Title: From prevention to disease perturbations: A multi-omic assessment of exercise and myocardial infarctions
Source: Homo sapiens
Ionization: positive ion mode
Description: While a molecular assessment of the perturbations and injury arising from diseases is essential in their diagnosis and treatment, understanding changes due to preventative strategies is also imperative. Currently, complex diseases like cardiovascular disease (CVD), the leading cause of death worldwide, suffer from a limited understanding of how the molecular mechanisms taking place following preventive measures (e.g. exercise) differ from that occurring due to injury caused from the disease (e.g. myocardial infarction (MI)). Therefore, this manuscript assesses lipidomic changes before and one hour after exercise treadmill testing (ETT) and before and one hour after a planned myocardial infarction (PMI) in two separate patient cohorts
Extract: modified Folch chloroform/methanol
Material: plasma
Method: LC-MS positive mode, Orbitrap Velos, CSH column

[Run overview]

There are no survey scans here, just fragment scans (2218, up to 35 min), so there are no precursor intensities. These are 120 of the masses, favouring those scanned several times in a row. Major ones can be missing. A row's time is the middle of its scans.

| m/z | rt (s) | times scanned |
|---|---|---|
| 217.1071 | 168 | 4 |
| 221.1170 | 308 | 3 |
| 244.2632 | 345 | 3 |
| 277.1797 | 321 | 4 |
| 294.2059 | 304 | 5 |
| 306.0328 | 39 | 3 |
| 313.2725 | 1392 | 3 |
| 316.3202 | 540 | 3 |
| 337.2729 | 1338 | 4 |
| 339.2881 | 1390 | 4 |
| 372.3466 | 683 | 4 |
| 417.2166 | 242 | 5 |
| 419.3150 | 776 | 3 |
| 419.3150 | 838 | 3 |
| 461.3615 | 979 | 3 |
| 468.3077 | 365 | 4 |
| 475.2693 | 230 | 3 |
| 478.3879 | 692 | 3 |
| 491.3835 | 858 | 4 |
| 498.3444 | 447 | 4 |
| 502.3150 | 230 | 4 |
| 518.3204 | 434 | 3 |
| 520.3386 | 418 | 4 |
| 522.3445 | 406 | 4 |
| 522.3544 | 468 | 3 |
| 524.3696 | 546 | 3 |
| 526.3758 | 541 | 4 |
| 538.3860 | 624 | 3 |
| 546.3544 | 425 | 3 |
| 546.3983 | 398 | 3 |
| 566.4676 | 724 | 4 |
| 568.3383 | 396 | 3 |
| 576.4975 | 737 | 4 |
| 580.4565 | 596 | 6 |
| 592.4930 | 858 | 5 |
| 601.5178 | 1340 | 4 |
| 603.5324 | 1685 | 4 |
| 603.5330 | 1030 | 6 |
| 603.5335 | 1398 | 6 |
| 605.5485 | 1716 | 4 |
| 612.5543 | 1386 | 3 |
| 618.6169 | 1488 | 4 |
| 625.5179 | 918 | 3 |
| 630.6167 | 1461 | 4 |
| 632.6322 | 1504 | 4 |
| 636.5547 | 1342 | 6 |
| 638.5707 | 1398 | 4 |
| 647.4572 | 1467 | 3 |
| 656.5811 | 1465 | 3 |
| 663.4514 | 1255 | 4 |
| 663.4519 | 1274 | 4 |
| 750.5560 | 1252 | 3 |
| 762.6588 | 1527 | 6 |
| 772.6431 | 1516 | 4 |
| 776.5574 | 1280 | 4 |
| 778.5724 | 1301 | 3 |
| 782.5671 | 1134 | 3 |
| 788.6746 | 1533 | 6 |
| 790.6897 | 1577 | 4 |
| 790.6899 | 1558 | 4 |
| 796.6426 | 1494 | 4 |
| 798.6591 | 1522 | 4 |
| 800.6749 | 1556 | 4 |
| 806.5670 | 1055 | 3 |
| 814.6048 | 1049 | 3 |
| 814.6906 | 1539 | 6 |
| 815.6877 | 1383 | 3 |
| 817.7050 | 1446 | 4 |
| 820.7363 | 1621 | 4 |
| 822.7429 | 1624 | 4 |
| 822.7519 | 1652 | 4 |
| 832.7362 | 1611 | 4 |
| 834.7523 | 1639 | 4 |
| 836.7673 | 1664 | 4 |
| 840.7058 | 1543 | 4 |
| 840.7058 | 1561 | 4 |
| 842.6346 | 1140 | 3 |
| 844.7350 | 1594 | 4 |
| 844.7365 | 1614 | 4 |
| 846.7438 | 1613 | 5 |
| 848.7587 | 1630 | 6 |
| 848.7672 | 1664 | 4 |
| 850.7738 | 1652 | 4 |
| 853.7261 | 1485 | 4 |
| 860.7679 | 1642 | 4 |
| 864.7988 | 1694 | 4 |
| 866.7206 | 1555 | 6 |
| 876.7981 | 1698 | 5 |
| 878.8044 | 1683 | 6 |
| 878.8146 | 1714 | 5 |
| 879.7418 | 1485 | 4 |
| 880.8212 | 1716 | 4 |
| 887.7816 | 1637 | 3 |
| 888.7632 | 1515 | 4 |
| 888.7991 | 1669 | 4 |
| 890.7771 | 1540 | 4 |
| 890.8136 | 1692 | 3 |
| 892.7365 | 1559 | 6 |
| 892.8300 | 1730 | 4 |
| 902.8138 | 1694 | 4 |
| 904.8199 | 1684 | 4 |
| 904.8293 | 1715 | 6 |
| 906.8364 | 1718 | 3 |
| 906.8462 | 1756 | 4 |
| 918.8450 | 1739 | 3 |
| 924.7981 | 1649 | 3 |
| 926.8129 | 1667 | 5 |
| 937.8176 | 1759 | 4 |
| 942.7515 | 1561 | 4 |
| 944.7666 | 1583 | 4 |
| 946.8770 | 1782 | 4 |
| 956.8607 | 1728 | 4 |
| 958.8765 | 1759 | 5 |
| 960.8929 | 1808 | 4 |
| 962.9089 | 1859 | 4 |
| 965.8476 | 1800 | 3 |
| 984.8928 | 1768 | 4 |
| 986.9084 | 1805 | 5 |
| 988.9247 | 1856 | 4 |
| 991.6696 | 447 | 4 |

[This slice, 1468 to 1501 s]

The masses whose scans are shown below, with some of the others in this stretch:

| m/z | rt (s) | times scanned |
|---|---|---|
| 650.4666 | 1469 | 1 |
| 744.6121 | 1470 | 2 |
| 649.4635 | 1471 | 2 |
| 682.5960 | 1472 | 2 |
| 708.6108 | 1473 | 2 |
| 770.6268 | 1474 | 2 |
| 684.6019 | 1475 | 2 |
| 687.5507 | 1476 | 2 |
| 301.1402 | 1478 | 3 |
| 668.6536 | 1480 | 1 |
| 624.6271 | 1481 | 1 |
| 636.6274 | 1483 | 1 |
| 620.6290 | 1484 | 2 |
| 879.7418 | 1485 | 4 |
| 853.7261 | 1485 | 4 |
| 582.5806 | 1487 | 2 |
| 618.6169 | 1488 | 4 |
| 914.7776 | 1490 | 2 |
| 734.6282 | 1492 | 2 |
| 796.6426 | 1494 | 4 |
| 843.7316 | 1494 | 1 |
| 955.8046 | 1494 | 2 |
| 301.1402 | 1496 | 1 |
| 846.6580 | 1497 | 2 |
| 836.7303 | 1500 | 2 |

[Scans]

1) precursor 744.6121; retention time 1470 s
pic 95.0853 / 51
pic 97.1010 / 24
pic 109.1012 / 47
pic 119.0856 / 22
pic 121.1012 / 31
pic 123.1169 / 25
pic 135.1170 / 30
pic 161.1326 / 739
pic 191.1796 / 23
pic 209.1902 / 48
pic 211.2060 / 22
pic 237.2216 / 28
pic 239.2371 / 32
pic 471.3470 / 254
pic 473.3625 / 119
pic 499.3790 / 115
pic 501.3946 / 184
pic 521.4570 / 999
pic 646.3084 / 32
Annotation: Tentative composition C46H82NO6+.
Peak formulas, by exact mass:
- 521.4570 C33H61O4+
- 501.3946 C32H53O4+
- 499.3790 C32H51O4+
- 473.3625 C30H49O4+
- 471.3470 C30H47O4+
- 209.1902 C14H25O+
- 161.1326 C12H17+
- 109.1012 C8H13+
- 95.0853 C7H11+

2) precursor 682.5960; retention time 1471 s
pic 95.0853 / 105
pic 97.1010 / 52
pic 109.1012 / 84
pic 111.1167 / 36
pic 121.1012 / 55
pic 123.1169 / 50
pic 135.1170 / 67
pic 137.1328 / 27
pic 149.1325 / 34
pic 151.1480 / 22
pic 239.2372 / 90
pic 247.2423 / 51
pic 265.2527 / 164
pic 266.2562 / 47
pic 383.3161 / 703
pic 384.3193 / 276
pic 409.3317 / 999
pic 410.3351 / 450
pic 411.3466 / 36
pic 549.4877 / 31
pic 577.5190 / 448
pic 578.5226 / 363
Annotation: [M+NH4]+ of TG 38:1, C41H76O6 (rule-based lipid annotation).
Peak formulas, by exact mass:
- 577.5190 C37H69O4+
- 409.3317 C25H45O4+
- 383.3161 C23H43O4+
- 265.2527 C18H33O+
- 247.2423 C18H31+
- 239.2372 C16H31O+
- 135.1170 C10H15+
- 123.1169 C9H15+
- 121.1012 C9H13+
- 109.1012 C8H13+
- 97.1010 C7H13+
- 95.0853 C7H11+

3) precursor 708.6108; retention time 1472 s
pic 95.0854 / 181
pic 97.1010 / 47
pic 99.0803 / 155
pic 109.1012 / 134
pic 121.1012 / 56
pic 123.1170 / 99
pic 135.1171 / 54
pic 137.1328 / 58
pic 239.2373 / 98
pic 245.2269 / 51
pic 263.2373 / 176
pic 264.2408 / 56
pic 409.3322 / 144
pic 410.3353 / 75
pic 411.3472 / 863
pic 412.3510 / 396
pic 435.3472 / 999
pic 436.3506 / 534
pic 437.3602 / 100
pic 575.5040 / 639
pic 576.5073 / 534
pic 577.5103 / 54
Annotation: Level 3: TG 40:2 | C43H78O6 | [M+NH4]+. Only the total of carbons and double bonds is known.
Peak formulas, by exact mass:
- 575.5040 C37H67O4+
- 435.3472 C27H47O4+
- 411.3472 C25H47O4+
- 409.3322 C25H45O4+
- 263.2373 C18H31O+
- 245.2269 C18H29+
- 239.2373 C16H31O+
- 137.1328 C10H17+
- 135.1171 C10H15+
- 123.1170 C9H15+
- 121.1012 C9H13+
- 109.1012 C8H13+
- 99.0803 C6H11O+
- 97.1010 C7H13+
- 95.0854 C7H11+

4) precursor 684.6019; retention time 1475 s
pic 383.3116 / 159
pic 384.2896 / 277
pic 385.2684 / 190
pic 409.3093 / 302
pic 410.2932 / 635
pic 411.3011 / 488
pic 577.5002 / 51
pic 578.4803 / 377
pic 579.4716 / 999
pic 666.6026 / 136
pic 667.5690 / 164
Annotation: Tentative composition C41H80NO6+. The selected precursor is its M+2 isotope peak.

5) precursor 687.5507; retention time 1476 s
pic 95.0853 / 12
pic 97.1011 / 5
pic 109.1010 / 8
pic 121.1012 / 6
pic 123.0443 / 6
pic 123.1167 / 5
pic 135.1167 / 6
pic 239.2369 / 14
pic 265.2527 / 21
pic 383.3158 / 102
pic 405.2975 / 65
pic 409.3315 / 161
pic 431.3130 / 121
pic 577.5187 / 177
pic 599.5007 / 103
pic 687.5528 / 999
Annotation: Elutes with scan 2, and the two masses fit one molecule, C41H76O6, as [M+NH4]+ there and [M+Na]+ here. The ion is then C41H76NaO6+.
Peak formulas, by exact mass:
- 687.5528 C41H76NaO6+ precursor
- 431.3130 C25H44NaO4+
- 409.3315 C25H45O4+
- 405.2975 C23H42NaO4+
- 383.3158 C23H43O4+
- 265.2527 C18H33O+
- 239.2369 C16H31O+
- 109.1010 C8H13+
- 95.0853 C7H11+

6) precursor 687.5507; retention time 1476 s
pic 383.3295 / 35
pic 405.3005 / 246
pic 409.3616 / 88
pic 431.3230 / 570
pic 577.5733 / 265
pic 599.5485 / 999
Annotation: Comes out with scan 2, and together they fit one molecule, C41H76O6, as [M+NH4]+ there and [M+Na]+ here. So this ion is probably C41H76NaO6+.

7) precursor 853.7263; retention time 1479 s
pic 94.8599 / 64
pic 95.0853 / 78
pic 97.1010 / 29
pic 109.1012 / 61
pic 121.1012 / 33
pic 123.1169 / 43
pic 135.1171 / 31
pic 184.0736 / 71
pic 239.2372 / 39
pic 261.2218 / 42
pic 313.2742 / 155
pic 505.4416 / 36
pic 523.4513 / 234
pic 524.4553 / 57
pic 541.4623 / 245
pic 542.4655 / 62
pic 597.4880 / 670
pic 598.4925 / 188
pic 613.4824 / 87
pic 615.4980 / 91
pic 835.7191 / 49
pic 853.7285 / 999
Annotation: Tentative composition C55H97O6+.
Peak formulas, by exact mass:
- 853.7285 C55H97O6+ precursor
- 835.7191 C55H95O5+ (H2O lost)
- 615.4980 C39H67O5+
- 613.4824 C39H65O5+
- 597.4880 C39H65O4+
- 541.4623 C36H61O3+
- 523.4513 C36H59O2+
- 505.4416 C36H57O+
- 313.2742 C19H37O3+
- 261.2218 C18H29O+
- 239.2372 C16H31O+
- 135.1171 C10H15+
- 123.1169 C9H15+
- 121.1012 C9H13+
- 109.1012 C8H13+
- 97.1010 C7H13+
- 95.0853 C7H11+

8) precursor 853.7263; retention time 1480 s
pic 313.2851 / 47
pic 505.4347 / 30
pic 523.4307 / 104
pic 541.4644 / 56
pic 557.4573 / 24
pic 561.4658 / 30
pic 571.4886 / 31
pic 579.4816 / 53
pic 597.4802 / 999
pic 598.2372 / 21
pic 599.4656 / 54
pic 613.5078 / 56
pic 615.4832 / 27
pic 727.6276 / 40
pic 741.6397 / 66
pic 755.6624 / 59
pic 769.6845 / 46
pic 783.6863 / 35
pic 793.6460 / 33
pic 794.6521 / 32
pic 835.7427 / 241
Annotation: Tentative composition C55H97O6+. Some main peaks are unassigned, so the spectrum may be mixed.

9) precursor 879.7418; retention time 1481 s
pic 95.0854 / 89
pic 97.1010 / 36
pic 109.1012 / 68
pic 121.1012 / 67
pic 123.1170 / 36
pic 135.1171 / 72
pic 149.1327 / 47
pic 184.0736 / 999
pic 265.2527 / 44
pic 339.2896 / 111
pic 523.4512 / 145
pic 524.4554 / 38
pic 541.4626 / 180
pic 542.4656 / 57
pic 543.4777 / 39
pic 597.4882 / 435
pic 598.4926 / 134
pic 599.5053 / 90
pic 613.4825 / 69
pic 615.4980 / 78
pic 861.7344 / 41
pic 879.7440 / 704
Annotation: Small ions: 135.1171 C10H15+, 121.1012 C9H13+, 109.1012 C8H13+, 95.0854 C7H11+.

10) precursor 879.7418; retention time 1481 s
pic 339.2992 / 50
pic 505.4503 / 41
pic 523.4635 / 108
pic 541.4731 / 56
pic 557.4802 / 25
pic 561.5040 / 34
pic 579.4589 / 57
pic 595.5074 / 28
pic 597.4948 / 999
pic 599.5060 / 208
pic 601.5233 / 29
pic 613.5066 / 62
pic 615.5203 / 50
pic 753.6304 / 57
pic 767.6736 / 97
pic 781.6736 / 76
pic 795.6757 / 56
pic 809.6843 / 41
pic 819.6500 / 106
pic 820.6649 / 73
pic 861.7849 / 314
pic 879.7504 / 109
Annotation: Tentative composition C57H99O6+. Some main peaks are unassigned, so the spectrum may be mixed.

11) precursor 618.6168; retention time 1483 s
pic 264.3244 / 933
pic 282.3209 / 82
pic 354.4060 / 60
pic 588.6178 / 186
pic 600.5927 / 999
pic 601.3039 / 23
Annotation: Tentative composition C41H80NO2+. This scan alone may not settle the call. Some main peaks are unassigned, so the spectrum may be mixed.

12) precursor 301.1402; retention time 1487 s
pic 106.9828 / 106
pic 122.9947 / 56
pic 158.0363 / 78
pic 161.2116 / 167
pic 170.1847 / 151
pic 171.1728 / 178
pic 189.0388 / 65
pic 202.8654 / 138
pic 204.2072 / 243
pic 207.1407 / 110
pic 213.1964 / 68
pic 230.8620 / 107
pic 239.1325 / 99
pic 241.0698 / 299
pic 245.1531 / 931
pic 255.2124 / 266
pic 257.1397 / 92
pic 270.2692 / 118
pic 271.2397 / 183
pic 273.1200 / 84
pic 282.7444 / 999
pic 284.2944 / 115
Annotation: Tentative composition C16H22NaO4+. This scan alone may not settle the call.

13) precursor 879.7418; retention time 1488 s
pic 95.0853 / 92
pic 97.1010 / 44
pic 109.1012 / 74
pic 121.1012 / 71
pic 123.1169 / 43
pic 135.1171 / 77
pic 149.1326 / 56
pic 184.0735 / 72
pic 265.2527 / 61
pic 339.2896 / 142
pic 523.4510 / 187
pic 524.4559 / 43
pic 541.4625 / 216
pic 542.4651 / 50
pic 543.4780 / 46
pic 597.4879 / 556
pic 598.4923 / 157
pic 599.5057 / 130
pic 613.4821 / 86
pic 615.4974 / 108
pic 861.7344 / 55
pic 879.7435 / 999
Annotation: C57H99O6+; most likely C57H98O6 as [M+H]+. No structure assigned. Likely class: Glycerolipids.
Peak formulas, by exact mass:
- 879.7435 C57H99O6+ precursor
- 861.7344 C57H97O5+ (H2O lost)
- 615.4974 C39H67O5+
- 613.4821 C39H65O5+
- 597.4879 C39H65O4+
- 543.4780 C36H63O3+
- 541.4625 C36H61O3+
- 523.4510 C36H59O2+
- 339.2896 C21H39O3+
- 265.2527 C18H33O+
- 149.1326 C11H17+
- 135.1171 C10H15+
- 123.1169 C9H15+
- 121.1012 C9H13+
- 109.1012 C8H13+
- 97.1010 C7H13+
- 95.0853 C7H11+

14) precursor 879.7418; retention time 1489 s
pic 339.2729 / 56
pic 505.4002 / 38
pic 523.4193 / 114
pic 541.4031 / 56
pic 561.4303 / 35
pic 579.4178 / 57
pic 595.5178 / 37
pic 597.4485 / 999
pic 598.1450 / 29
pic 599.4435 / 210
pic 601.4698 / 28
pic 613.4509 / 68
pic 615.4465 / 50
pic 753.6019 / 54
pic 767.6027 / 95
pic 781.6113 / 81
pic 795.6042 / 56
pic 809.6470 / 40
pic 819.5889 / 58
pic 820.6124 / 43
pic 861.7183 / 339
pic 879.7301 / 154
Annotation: Tentative composition C57H99O6+.

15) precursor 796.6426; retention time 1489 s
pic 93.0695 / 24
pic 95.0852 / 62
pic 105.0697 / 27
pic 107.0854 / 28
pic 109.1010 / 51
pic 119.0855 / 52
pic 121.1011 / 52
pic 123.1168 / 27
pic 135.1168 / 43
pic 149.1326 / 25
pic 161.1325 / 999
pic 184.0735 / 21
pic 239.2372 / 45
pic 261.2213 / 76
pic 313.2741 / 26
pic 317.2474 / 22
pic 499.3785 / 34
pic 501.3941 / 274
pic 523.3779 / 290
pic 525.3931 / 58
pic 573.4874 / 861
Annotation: Tentative composition C50H86NO6+.
Peak formulas, by exact mass:
- 573.4874 C37H65O4+
- 525.3931 C34H53O4+
- 523.3779 C34H51O4+
- 501.3941 C32H53O4+
- 261.2213 C18H29O+
- 239.2372 C16H31O+
- 161.1325 C12H17+
- 135.1168 C10H15+
- 121.1011 C9H13+
- 119.0855 C9H11+
- 109.1010 C8H13+
- 95.0852 C7H11+

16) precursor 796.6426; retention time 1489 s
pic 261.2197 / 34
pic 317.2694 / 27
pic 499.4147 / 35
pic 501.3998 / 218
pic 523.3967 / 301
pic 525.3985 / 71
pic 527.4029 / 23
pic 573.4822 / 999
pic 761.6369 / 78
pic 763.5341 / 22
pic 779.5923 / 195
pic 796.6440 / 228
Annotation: Tentative composition C50H86NO6+. This scan alone may not settle the call.

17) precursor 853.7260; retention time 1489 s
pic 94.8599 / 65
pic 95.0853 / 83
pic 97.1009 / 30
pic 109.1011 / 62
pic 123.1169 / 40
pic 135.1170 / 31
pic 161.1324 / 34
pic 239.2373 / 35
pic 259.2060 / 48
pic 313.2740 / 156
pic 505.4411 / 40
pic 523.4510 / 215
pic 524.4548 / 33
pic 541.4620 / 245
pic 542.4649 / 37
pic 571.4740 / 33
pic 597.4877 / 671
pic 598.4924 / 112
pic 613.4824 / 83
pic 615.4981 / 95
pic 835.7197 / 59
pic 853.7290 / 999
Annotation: Tentative composition C55H97O6+.
Peak formulas, by exact mass:
- 853.7290 C55H97O6+ precursor
- 835.7197 C55H95O5+ (H2O lost)
- 615.4981 C39H67O5+
- 613.4824 C39H65O5+
- 597.4877 C39H65O4+
- 571.4740 C37H63O4+
- 541.4620 C36H61O3+
- 523.4510 C36H59O2+
- 505.4411 C36H57O+
- 313.2740 C19H37O3+
- 259.2060 C18H27O+
- 239.2373 C16H31O+
- 161.1324 C12H17+
- 135.1170 C10H15+
- 123.1169 C9H15+
- 109.1011 C8H13+
- 97.1009 C7H13+
- 95.0853 C7H11+

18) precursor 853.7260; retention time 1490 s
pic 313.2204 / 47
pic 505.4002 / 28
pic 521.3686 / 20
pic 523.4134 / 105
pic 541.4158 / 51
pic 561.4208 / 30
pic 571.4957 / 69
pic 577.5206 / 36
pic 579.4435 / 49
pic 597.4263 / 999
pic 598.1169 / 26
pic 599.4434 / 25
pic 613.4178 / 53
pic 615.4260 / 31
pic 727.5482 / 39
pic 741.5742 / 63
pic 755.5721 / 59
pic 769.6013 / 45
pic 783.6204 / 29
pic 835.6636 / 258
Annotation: Tentative composition C55H97O6+. Some main peaks are unassigned, so the spectrum may be mixed.

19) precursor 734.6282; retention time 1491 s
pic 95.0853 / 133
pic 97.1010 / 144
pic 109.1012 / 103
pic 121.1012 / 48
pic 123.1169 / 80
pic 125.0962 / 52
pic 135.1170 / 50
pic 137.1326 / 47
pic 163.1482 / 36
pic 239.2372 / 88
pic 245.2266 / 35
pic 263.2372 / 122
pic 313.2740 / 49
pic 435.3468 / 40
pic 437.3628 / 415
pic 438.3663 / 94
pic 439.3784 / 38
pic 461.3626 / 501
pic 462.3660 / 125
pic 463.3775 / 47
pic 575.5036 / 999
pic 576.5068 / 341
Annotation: [M+NH4]+ of TG 42:3, C45H80O6 (rule-based lipid annotation). Sum composition; the individual chains are not resolved.
Peak formulas, by exact mass:
- 575.5036 C37H67O4+
- 463.3775 C29H51O4+
- 461.3626 C29H49O4+
- 437.3628 C27H49O4+
- 313.2740 C19H37O3+
- 263.2372 C18H31O+
- 239.2372 C16H31O+
- 137.1326 C10H17+
- 135.1170 C10H15+
- 125.0962 C8H13O+
- 123.1169 C9H15+
- 121.1012 C9H13+
- 109.1012 C8H13+
- 97.1010 C7H13+
- 95.0853 C7H11+

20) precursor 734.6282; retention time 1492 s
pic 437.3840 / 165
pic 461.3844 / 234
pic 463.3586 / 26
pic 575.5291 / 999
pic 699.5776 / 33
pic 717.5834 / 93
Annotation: The ion is C45H84NO6+. Likely class: Glycerolipids. This scan alone may not settle the call.
Peak formulas, by exact mass:
- 575.5291 C37H69NO3+•
- 461.3844 C26H53O6+

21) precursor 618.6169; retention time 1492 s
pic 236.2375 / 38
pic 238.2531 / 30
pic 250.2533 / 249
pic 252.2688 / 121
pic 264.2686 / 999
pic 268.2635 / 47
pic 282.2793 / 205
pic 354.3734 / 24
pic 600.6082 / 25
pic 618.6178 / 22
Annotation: Cer 18:1;O2/23:0, C41H81NO3, [M+H-H2O]+; ceramide by its class-specific fragments. Double-bond positions are not determined.
Peak formulas, by exact mass:
- 618.6178 C41H80NO2+ precursor
- 282.2793 C18H36NO+
- 268.2635 C17H34NO+
- 264.2686 C18H34N+
- 252.2688 C17H34N+
- 250.2533 C17H32N+

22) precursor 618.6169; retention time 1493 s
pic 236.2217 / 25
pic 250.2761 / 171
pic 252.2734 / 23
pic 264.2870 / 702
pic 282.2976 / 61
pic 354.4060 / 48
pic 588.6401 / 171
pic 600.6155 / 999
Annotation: Tentative composition C41H80NO2+. This scan alone may not settle the call. Some main peaks are unassigned, so the spectrum may be mixed.

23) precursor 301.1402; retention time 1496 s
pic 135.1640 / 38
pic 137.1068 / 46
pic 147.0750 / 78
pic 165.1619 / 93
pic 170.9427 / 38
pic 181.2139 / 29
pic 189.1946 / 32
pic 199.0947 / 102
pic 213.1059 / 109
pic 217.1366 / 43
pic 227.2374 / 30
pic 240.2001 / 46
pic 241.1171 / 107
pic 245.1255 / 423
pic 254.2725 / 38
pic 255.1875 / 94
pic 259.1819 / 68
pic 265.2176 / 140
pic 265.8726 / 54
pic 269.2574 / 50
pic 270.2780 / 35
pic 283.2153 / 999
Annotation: The ion is C16H22NaO4+. This ion alone may not settle the call.

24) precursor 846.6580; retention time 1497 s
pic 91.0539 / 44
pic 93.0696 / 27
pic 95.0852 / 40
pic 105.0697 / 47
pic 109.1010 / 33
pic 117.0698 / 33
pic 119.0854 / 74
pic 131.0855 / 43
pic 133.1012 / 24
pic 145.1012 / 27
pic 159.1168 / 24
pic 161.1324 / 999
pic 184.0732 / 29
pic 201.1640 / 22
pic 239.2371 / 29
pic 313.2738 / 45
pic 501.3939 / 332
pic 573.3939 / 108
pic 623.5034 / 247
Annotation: Tentative composition C54H88NO6+.
Peak formulas, by exact mass:
- 623.5034 C41H67O4+
- 573.3939 C38H53O4+
- 501.3939 C32H53O4+
- 313.2738 C19H37O3+
- 161.1324 C12H17+
- 131.0855 C10H11+
- 119.0854 C9H11+
- 105.0697 C8H9+
- 95.0852 C7H11+
- 91.0539 C7H7+

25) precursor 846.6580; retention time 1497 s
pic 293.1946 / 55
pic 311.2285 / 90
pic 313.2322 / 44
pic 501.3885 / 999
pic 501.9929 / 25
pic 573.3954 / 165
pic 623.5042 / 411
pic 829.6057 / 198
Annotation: Tentative composition C54H88NO6+. This scan alone may not settle the call. Some main peaks are unassigned, so the spectrum may be mixed.

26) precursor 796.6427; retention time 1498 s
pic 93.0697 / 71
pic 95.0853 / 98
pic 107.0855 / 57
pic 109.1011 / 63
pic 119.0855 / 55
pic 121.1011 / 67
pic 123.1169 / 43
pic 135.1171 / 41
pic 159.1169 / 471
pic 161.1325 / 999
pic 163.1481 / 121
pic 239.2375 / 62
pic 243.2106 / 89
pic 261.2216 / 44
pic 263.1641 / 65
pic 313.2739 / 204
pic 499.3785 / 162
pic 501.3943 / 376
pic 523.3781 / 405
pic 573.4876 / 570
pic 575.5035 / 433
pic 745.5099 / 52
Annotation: Tentative composition C50H86NO6+.
Peak formulas, by exact mass:
- 575.5035 C37H67O4+
- 573.4876 C37H65O4+
- 523.3781 C34H51O4+
- 501.3943 C32H53O4+
- 499.3785 C32H51O4+
- 313.2739 C19H37O3+
- 263.1641 C16H23O3+
- 261.2216 C18H29O+
- 243.2106 C18H27+
- 239.2375 C16H31O+
- 163.1481 C12H19+
- 161.1325 C12H17+
- 159.1169 C12H15+
- 135.1171 C10H15+
- 123.1169 C9H15+
- 121.1011 C9H13+
- 119.0855 C9H11+
- 109.1011 C8H13+
- 107.0855 C8H11+
- 95.0853 C7H11+
- 93.0697 C7H9+

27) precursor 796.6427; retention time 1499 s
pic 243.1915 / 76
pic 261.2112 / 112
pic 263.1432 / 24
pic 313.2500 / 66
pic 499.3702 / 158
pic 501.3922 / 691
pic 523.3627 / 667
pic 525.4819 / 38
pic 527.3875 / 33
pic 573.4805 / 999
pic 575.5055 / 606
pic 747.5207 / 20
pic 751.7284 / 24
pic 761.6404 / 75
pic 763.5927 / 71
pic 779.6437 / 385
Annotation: Tentative composition C50H86NO6+. This scan alone may not settle the call.

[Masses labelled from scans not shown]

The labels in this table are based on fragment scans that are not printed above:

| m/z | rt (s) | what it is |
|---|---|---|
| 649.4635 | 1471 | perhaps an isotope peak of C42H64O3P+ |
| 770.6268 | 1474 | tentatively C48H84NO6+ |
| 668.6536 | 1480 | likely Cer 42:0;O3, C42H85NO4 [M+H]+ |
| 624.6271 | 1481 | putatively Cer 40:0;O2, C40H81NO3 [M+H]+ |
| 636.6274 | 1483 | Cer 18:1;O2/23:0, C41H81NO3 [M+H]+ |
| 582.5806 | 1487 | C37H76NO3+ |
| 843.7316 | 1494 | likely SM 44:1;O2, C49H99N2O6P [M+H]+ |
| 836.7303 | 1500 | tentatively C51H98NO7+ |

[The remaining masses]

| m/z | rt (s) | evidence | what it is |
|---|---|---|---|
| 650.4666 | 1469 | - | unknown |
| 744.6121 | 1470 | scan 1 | tentatively C46H82NO6+ |
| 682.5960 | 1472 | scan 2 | TG 38:1, C41H76O6 [M+NH4]+ |
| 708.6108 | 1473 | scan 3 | TG 40:2, C43H78O6 [M+NH4]+ |
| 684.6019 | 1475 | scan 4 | perhaps an isotope peak of C41H80NO6+ |
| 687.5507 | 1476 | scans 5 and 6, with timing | probably [M+Na]+ of the molecule that gives 682.5960 (TG 38:1) |
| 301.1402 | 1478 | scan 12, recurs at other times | tentatively C16H22NaO4+ (perhaps background, or a peak's tail) |
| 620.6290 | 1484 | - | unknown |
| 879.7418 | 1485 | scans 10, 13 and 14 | probably C57H98O6 [M+H]+ |
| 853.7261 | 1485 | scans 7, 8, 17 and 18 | tentatively C55H97O6+ |
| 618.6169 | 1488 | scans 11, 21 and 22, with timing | probably [M+H-H2O]+ of the molecule that gives 636.6274 (Cer 18:1;O2/23:0) |
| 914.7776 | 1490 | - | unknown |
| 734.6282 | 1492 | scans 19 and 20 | TG 42:3, C45H80O6 [M+NH4]+ |
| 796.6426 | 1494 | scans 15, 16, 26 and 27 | tentatively C50H86NO6+ |
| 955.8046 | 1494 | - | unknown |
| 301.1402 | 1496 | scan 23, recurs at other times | probably C16H22NaO4+ (perhaps background, or a peak's tail) |
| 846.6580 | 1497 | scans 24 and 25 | tentatively C54H88NO6+ |

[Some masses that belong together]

- At 1472 s, 2 masses probably come from one molecule, TG 38:1 (C41H76O6): 682.5960 [M+NH4]+ and 687.5507 [M+Na]+.
- At 1483 s, 2 masses probably come from one molecule, Cer 18:1;O2/23:0 (C41H81NO3): 636.6274 [M+H]+ and 618.6169 [M+H-H2O]+.